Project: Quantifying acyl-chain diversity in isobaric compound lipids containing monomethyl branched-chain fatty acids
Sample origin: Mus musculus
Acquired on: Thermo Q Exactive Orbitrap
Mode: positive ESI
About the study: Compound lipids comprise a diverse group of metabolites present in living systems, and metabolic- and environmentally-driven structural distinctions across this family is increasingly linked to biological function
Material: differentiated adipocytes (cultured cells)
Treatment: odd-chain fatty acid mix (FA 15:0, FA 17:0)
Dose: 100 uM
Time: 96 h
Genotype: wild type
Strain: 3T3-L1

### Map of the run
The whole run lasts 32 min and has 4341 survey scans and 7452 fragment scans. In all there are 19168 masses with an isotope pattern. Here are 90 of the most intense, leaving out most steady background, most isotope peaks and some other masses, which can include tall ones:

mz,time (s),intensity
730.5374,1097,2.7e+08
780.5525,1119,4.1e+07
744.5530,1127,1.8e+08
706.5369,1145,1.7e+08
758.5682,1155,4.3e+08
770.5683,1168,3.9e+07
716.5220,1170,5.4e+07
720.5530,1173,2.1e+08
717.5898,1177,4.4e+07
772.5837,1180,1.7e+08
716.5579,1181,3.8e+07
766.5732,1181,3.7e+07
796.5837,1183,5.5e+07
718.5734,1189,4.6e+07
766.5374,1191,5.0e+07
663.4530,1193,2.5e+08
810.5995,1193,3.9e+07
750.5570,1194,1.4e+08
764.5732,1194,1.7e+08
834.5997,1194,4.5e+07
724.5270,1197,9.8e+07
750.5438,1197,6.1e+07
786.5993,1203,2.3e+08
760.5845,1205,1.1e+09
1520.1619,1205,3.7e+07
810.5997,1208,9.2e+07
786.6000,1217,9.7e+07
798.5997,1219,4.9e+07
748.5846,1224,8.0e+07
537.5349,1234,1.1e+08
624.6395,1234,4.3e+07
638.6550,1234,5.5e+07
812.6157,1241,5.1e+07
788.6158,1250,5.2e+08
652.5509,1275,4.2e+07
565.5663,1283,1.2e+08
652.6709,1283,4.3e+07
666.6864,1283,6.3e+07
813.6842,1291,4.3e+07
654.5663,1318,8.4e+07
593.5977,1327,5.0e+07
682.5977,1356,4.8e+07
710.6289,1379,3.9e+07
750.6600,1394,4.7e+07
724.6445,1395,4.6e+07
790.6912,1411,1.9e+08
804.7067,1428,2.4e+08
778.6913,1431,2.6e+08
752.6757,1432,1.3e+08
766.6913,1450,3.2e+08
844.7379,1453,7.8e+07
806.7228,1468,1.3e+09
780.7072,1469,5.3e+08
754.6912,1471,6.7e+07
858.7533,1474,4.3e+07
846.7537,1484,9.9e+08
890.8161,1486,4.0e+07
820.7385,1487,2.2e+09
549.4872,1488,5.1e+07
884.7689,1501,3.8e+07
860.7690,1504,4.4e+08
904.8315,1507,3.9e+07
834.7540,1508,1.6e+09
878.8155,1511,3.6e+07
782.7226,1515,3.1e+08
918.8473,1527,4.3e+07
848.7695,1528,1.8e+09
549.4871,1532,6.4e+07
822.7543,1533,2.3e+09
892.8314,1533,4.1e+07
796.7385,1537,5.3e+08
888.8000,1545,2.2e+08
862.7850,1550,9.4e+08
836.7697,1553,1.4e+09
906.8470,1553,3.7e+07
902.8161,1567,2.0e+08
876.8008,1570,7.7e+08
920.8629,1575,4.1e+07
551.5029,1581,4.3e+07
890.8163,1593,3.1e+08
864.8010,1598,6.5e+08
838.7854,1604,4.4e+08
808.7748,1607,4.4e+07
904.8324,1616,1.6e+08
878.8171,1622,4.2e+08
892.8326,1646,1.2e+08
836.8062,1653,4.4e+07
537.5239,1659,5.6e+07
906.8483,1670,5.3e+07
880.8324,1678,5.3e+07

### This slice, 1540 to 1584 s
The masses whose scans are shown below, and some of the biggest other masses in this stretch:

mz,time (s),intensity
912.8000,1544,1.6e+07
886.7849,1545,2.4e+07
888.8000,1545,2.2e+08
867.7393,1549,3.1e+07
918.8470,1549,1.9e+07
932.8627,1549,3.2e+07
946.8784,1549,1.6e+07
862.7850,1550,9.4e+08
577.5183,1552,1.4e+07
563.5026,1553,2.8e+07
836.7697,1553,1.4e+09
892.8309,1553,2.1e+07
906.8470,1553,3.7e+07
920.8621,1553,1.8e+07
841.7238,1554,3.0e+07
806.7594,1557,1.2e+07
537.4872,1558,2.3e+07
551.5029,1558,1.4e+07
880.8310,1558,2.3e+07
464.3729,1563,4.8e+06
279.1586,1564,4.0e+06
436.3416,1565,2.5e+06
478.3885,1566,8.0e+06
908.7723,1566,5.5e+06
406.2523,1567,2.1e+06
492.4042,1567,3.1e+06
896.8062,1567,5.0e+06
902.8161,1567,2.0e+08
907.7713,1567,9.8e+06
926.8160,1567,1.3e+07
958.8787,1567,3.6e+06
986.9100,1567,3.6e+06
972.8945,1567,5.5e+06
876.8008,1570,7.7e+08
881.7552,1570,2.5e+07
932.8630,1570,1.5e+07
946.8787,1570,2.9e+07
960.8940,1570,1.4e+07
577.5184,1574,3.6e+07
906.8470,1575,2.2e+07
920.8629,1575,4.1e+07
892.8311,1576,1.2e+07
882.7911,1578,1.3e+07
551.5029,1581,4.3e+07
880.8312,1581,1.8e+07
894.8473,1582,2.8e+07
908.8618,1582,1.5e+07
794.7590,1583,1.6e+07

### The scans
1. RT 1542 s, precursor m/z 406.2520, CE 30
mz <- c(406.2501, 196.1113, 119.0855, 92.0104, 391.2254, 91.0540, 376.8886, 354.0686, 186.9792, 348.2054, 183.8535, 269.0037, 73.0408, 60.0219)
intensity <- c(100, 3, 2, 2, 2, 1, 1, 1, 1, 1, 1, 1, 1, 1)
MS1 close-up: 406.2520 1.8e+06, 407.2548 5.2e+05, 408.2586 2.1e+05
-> Composition C30H32N+; not identified further. This scan alone may not settle the call.

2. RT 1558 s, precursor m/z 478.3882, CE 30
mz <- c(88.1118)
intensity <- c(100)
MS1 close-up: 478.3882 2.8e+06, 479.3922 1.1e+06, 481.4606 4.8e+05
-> Tentative composition C29H52NO4+. This scan alone may not settle the call.
Peak formulas, by exact mass: 88.1118 C5H14N+

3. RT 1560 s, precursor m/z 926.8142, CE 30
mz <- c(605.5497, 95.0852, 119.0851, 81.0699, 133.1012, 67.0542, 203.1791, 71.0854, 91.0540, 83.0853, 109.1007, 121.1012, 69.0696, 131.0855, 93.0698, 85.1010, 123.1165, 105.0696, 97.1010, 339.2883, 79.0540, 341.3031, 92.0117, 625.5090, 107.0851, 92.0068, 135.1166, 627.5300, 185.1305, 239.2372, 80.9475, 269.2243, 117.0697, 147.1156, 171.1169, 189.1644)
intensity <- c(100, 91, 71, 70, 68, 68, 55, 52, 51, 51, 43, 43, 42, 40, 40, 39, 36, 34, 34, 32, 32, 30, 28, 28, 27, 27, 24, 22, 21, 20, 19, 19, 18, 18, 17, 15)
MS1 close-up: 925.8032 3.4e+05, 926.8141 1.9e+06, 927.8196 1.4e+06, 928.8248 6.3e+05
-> Composition C59H108NO6+; not identified further. Class: Glycerolipids.
Peak formulas, by exact mass: 67.0542 C5H7+; 69.0696 C5H9+; 71.0854 C5H11+; 79.0540 C6H7+; 81.0699 C6H9+; 83.0853 C6H11+; 85.1010 C6H13+; 91.0540 C7H7+; 93.0698 C7H9+; 95.0852 C7H11+; 97.1010 C7H13+; 105.0696 C8H9+; 107.0851 C8H11+; 109.1007 C8H13+; 117.0697 C9H9+; 119.0851 C9H11+; 121.1012 C9H13+; 123.1165 C9H15+; 131.0855 C10H11+; 133.1012 C10H13+; 135.1166 C10H15+; 147.1156 C11H15+; 171.1169 C13H15+; 203.1791 C15H23+; 239.2372 C16H31O+; 339.2883 C21H39O3+; 341.3031 C21H41O3+; 605.5497 C39H73O4+

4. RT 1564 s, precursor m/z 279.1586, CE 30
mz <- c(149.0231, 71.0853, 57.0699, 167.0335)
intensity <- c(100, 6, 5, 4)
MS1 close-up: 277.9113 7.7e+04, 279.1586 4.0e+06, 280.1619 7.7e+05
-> Tentatively MEHP, CCCCC(CC)COC(=O)c1ccccc1C(=O)O (C16H22O4, [M+H]+). Class: Benzene and substituted derivatives.
Ranked candidates for C16H22O4 [M+H]+: MEHP, CCCCC(CC)COC(=O)c1ccccc1C(=O)O (66%); Octyl hydrogen phthalate, CCCCCCCCOC(=O)c1ccccc1C(=O)O (4%); other (30%)
Peak formulas, by exact mass: 57.0699 C4H9+; 71.0853 C5H11+; 149.0231 C8H5O3+ (loss of C8H18O)

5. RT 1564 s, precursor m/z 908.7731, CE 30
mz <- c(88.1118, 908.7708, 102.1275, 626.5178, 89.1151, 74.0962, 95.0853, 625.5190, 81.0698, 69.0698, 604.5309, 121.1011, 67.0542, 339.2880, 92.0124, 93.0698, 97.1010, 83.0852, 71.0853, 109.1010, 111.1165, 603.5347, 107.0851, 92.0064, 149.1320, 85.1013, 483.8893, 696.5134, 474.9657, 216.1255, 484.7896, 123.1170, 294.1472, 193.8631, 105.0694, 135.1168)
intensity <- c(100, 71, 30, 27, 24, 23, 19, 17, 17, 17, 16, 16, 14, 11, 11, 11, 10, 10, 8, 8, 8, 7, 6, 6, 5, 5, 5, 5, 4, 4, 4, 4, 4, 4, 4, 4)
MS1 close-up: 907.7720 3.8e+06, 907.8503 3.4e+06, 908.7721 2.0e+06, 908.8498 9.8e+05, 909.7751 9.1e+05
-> Tentative composition C57H104NaO6+. What was isolated is the M+1 isotope of that ion.

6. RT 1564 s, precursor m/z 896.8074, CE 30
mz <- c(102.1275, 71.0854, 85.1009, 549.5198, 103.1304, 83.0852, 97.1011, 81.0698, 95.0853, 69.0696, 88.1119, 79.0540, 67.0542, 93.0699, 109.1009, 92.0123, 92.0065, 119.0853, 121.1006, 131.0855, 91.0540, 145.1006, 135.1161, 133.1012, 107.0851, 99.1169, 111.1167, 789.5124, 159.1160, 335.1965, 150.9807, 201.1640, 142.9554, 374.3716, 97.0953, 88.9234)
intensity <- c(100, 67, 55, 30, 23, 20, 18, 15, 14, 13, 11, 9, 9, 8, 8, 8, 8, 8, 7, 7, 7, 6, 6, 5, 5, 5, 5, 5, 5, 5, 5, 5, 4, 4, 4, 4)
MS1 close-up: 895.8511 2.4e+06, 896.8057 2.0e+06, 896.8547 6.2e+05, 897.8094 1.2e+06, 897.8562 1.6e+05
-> Tentative composition C58H106NO5+. Another ion of the same compound would help confirm this.
Peak formulas, by exact mass: 67.0542 C5H7+; 69.0696 C5H9+; 71.0854 C5H11+; 79.0540 C6H7+; 81.0698 C6H9+; 83.0852 C6H11+; 85.1009 C6H13+; 88.1119 C5H14N+; 91.0540 C7H7+; 93.0699 C7H9+; 95.0853 C7H11+; 97.1011 C7H13+; 99.1169 C7H15+; 102.1275 C6H16N+; 107.0851 C8H11+; 109.1009 C8H13+; 111.1167 C8H15+; 119.0853 C9H11+; 121.1006 C9H13+; 131.0855 C10H11+; 133.1012 C10H13+; 135.1161 C10H15+; 145.1006 C11H13+; 159.1160 C12H15+; 201.1640 C15H21+

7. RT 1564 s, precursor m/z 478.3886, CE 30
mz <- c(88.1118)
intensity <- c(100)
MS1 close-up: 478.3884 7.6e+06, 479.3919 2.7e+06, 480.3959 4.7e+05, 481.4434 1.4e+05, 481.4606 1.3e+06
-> Tentative composition C29H52NO4+. Class: Steroids and steroid derivatives. This scan alone may not settle the call.
Peak formulas, by exact mass: 88.1118 C5H14N+

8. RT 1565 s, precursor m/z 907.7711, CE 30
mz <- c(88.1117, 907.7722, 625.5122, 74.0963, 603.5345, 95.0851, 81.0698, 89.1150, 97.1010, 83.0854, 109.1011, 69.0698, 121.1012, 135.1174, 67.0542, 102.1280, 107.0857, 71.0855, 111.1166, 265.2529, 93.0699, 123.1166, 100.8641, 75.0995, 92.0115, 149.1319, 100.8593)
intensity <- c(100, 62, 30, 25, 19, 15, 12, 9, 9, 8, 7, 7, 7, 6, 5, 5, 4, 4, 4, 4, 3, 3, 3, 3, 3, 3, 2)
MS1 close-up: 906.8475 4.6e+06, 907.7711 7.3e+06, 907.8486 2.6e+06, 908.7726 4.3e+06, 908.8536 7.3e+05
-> Composition C57H104NaO6+; not identified further.

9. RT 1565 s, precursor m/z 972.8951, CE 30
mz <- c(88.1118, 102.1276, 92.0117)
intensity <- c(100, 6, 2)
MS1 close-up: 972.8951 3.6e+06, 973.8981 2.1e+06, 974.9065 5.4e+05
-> Tentative composition C62H118NO6+.

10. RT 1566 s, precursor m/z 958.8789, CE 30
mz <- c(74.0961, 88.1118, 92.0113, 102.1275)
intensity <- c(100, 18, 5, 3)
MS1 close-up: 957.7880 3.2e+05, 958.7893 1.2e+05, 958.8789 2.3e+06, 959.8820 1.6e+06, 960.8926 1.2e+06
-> Tentative composition C61H116NO6+.

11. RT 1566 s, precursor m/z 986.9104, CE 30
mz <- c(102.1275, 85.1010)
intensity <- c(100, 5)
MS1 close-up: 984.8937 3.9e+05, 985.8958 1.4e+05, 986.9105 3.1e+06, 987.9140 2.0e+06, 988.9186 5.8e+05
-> Composition C63H120NO6+; not identified further. Class: Glycerolipids.
Peak formulas, by exact mass: 85.1010 C6H13+

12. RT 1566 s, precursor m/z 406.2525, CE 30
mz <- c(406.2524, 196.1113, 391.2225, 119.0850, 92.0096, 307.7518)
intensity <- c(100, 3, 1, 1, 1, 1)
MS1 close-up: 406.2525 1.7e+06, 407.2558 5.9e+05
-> Tentatively diAMS, CC(C)(c1ccccc1)c1ccc(Nc2ccc(C(C)(C)c3ccccc3)cc2)cc1 (C30H31N, [M+H]+). Class: Benzene and substituted derivatives.
Ranked candidates for C30H31N [M+H]+: diAMS, CC(C)(c1ccccc1)c1ccc(Nc2ccc(C(C)(C)c3ccccc3)cc2)cc1 (67%); other (33%)
Peak formulas, by exact mass: 119.0850 C9H11+; 196.1113 C14H14N+; 406.2524 C30H32N+ (precursor)

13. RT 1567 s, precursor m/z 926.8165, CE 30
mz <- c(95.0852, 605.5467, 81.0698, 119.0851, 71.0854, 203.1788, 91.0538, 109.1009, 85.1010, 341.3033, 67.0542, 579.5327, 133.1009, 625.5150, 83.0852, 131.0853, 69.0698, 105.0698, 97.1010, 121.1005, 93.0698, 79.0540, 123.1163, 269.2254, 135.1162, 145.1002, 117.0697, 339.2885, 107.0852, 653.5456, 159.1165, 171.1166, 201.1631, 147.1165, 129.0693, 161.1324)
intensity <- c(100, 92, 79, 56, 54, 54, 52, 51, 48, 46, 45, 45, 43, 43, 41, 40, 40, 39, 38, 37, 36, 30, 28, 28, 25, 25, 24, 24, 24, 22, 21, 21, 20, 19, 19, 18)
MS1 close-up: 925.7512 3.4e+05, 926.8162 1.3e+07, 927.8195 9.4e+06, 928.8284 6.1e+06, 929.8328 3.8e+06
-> Level 3: TG 56:5 | C59H104O6 | [M+NH4]+.
Peak formulas, by exact mass: 67.0542 C5H7+; 69.0698 C5H9+; 71.0854 C5H11+; 79.0540 C6H7+; 81.0698 C6H9+; 83.0852 C6H11+; 85.1010 C6H13+; 91.0538 C7H7+; 93.0698 C7H9+; 95.0852 C7H11+; 97.1010 C7H13+; 105.0698 C8H9+; 107.0852 C8H11+; 109.1009 C8H13+; 117.0697 C9H9+; 119.0851 C9H11+; 121.1005 C9H13+; 123.1163 C9H15+; 129.0693 C10H9+; 131.0853 C10H11+; 133.1009 C10H13+; 135.1162 C10H15+; 145.1002 C11H13+; 147.1165 C11H15+; 159.1165 C12H15+; 161.1324 C12H17+; 171.1166 C13H15+; 201.1631 C15H21+; 203.1788 C15H23+; 269.2254 C20H29+; 339.2885 C21H39O3+; 341.3033 C21H41O3+; 579.5327 C37H71O4+; 605.5467 C39H73O4+

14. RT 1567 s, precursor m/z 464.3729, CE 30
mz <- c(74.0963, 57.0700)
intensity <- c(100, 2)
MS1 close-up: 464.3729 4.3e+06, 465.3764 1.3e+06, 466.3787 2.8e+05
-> Tentative composition C28H50NO4+.
Peak formulas, by exact mass: 74.0963 C4H12N+

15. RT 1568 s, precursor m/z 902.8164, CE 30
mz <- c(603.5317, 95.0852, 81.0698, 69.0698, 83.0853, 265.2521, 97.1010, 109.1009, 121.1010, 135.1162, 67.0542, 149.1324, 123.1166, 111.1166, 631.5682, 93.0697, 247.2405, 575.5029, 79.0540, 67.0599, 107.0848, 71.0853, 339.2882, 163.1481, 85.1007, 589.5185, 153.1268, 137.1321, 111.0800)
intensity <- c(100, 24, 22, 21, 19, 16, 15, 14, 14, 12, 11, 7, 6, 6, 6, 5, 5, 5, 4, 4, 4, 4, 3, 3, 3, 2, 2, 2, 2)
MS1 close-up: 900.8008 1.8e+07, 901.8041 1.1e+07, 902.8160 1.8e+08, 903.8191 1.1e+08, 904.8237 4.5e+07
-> [M+NH4]+ of TG 54:3, C57H104O6 (rule-based lipid annotation). Sum composition; the individual chains are not resolved.
Peak formulas, by exact mass: 67.0542 C5H7+; 69.0698 C5H9+; 79.0540 C6H7+; 81.0698 C6H9+; 83.0853 C6H11+; 93.0697 C7H9+; 95.0852 C7H11+; 97.1010 C7H13+; 107.0848 C8H11+; 109.1009 C8H13+; 111.1166 C8H15+; 121.1010 C9H13+; 123.1166 C9H15+; 135.1162 C10H15+; 149.1324 C11H17+; 247.2405 C18H31+; 265.2521 C18H33O+; 575.5029 C37H67O4+; 603.5317 C39H71O4+

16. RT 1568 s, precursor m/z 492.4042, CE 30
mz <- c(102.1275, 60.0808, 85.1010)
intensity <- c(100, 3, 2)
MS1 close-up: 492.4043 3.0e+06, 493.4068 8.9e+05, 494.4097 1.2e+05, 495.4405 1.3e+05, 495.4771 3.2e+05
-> Tentative composition C30H54NO4+.

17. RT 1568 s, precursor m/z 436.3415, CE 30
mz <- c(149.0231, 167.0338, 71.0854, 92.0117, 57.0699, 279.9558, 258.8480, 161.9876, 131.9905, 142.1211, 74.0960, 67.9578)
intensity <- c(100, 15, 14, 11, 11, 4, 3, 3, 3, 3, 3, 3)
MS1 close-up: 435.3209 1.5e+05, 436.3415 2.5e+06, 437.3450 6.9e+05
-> C26H46NO4+; most likely C26H42O4 as [M+NH4]+. No structure assigned.
Ranked candidates for C26H42O4 [M+NH4]+: Dinonyl phthalate, CCCCCCCCCOC(=O)c1ccccc1C(=O)OCCCCCCCCC (11%); Octyl decyl phthalate, CCCCCCCCCCOC(=O)c1ccccc1C(=O)OCCCCCCCC (5%); 1-O-heptyl 2-O-undecyl benzene-1,2-dicarboxylate, CCCCCCCCCCCOC(=O)c1ccccc1C(=O)OCCCCCCC (4%); bis(2-ethylheptyl) benzene-1,2-dicarboxylate, CCCCCC(CC)COC(=O)c1ccccc1C(=O)OCC(CC)CCCCC (3%); other (77%)
Peak formulas, by exact mass: 57.0699 C4H9+; 71.0854 C5H11+; 149.0231 C8H5O3+; 167.0338 C8H7O4+

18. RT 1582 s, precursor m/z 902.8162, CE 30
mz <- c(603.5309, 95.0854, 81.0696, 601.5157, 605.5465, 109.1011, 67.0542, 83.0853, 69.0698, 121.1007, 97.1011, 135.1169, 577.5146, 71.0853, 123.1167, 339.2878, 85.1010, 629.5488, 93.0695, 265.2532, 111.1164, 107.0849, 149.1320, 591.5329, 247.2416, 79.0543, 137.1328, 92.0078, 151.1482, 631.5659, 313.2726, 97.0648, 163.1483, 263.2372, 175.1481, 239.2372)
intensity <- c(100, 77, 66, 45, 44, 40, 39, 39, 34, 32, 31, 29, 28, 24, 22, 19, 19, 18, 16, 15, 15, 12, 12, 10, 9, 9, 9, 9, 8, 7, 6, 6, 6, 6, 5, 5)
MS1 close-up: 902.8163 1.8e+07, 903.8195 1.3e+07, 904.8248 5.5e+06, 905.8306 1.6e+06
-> Composition C57H108NO6+; not identified further.
Peak formulas, by exact mass: 67.0542 C5H7+; 69.0698 C5H9+; 71.0853 C5H11+; 79.0543 C6H7+; 81.0696 C6H9+; 83.0853 C6H11+; 85.1010 C6H13+; 93.0695 C7H9+; 95.0854 C7H11+; 97.0648 C6H9O+; 97.1011 C7H13+; 107.0849 C8H11+; 109.1011 C8H13+; 111.1164 C8H15+; 121.1007 C9H13+; 123.1167 C9H15+; 135.1169 C10H15+; 137.1328 C10H17+; 149.1320 C11H17+; 151.1482 C11H19+; 163.1483 C12H19+; 175.1481 C13H19+; 239.2372 C16H31O+; 247.2416 C18H31+; 263.2372 C18H31O+; 313.2726 C19H37O3+; 339.2878 C21H39O3+; 591.5329 C38H71O4+; 601.5157 C39H69O4+; 629.5488 C41H73O4+; 631.5659 C41H75O4+

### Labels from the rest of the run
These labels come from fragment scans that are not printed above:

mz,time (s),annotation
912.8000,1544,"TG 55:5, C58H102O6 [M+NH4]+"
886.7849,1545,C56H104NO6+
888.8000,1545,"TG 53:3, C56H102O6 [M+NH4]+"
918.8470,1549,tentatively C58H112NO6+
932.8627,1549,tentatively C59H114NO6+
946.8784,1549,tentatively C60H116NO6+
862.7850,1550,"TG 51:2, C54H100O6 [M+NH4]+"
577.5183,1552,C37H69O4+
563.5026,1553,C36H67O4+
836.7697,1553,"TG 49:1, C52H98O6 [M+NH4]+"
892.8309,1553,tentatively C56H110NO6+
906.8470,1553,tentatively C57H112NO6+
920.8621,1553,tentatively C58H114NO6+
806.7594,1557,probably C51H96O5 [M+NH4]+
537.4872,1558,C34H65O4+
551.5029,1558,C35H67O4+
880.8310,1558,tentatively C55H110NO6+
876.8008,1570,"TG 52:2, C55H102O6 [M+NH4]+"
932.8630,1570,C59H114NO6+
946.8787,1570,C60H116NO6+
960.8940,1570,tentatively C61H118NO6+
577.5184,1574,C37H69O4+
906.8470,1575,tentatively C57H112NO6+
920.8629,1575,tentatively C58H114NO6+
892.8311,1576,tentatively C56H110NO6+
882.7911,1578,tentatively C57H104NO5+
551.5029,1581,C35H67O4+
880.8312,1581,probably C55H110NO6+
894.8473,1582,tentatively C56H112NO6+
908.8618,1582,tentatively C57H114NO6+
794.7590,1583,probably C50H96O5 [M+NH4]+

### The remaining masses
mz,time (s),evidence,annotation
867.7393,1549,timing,probably [M+Na]+ of the molecule that gives 862.7850 (TG 51:2)
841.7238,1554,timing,probably [M+Na]+ of the molecule that gives 836.7697 (TG 49:1)
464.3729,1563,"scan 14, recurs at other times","tentatively C28H50NO4+ (perhaps background, or a peak's tail)"
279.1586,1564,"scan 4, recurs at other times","tentatively MEHP, C16H22O4 [M+H]+, usually a lab contaminant (perhaps background, or a peak's tail)"
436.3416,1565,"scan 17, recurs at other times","probably C26H42O4 [M+NH4]+ (perhaps background, or a peak's tail)"
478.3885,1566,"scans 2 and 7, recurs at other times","tentatively C29H52NO4+ (perhaps background, or a peak's tail)"
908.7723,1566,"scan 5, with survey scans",probably an isotope peak of 907.7713
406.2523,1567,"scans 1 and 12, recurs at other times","tentatively diAMS, C30H31N [M+H]+, usually a lab contaminant (perhaps background, or a peak's tail)"
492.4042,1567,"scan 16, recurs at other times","tentatively C30H54NO4+ (perhaps background, or a peak's tail)"
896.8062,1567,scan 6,tentatively C58H106NO5+
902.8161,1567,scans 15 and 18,"TG 54:3, C57H104O6 [M+NH4]+"
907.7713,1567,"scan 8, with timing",probably [M+Na]+ of the molecule that gives 902.8161 (TG 54:3)
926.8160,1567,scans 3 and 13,"TG 56:5, C59H104O6 [M+NH4]+"
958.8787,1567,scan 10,tentatively C61H116NO6+
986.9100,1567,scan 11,C63H120NO6+
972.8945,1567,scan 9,tentatively C62H118NO6+
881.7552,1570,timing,probably [M+Na]+ of the molecule that gives 876.8008 (TG 52:2)

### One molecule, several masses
- At 1550 s, 2 masses probably come from one molecule, TG 51:2 (C54H100O6): 862.7850 [M+NH4]+ and 867.7393 [M+Na]+.
- At 1553 s, 2 masses probably come from one molecule, TG 49:1 (C52H98O6): 836.7697 [M+NH4]+ and 841.7238 [M+Na]+.
- At 1567 s, 2 masses probably come from one molecule, TG 54:3 (C57H104O6): 902.8161 [M+NH4]+ and 907.7713 [M+Na]+.
- At 1570 s, 2 masses probably come from one molecule, TG 52:2 (C55H102O6): 876.8008 [M+NH4]+ and 881.7552 [M+Na]+.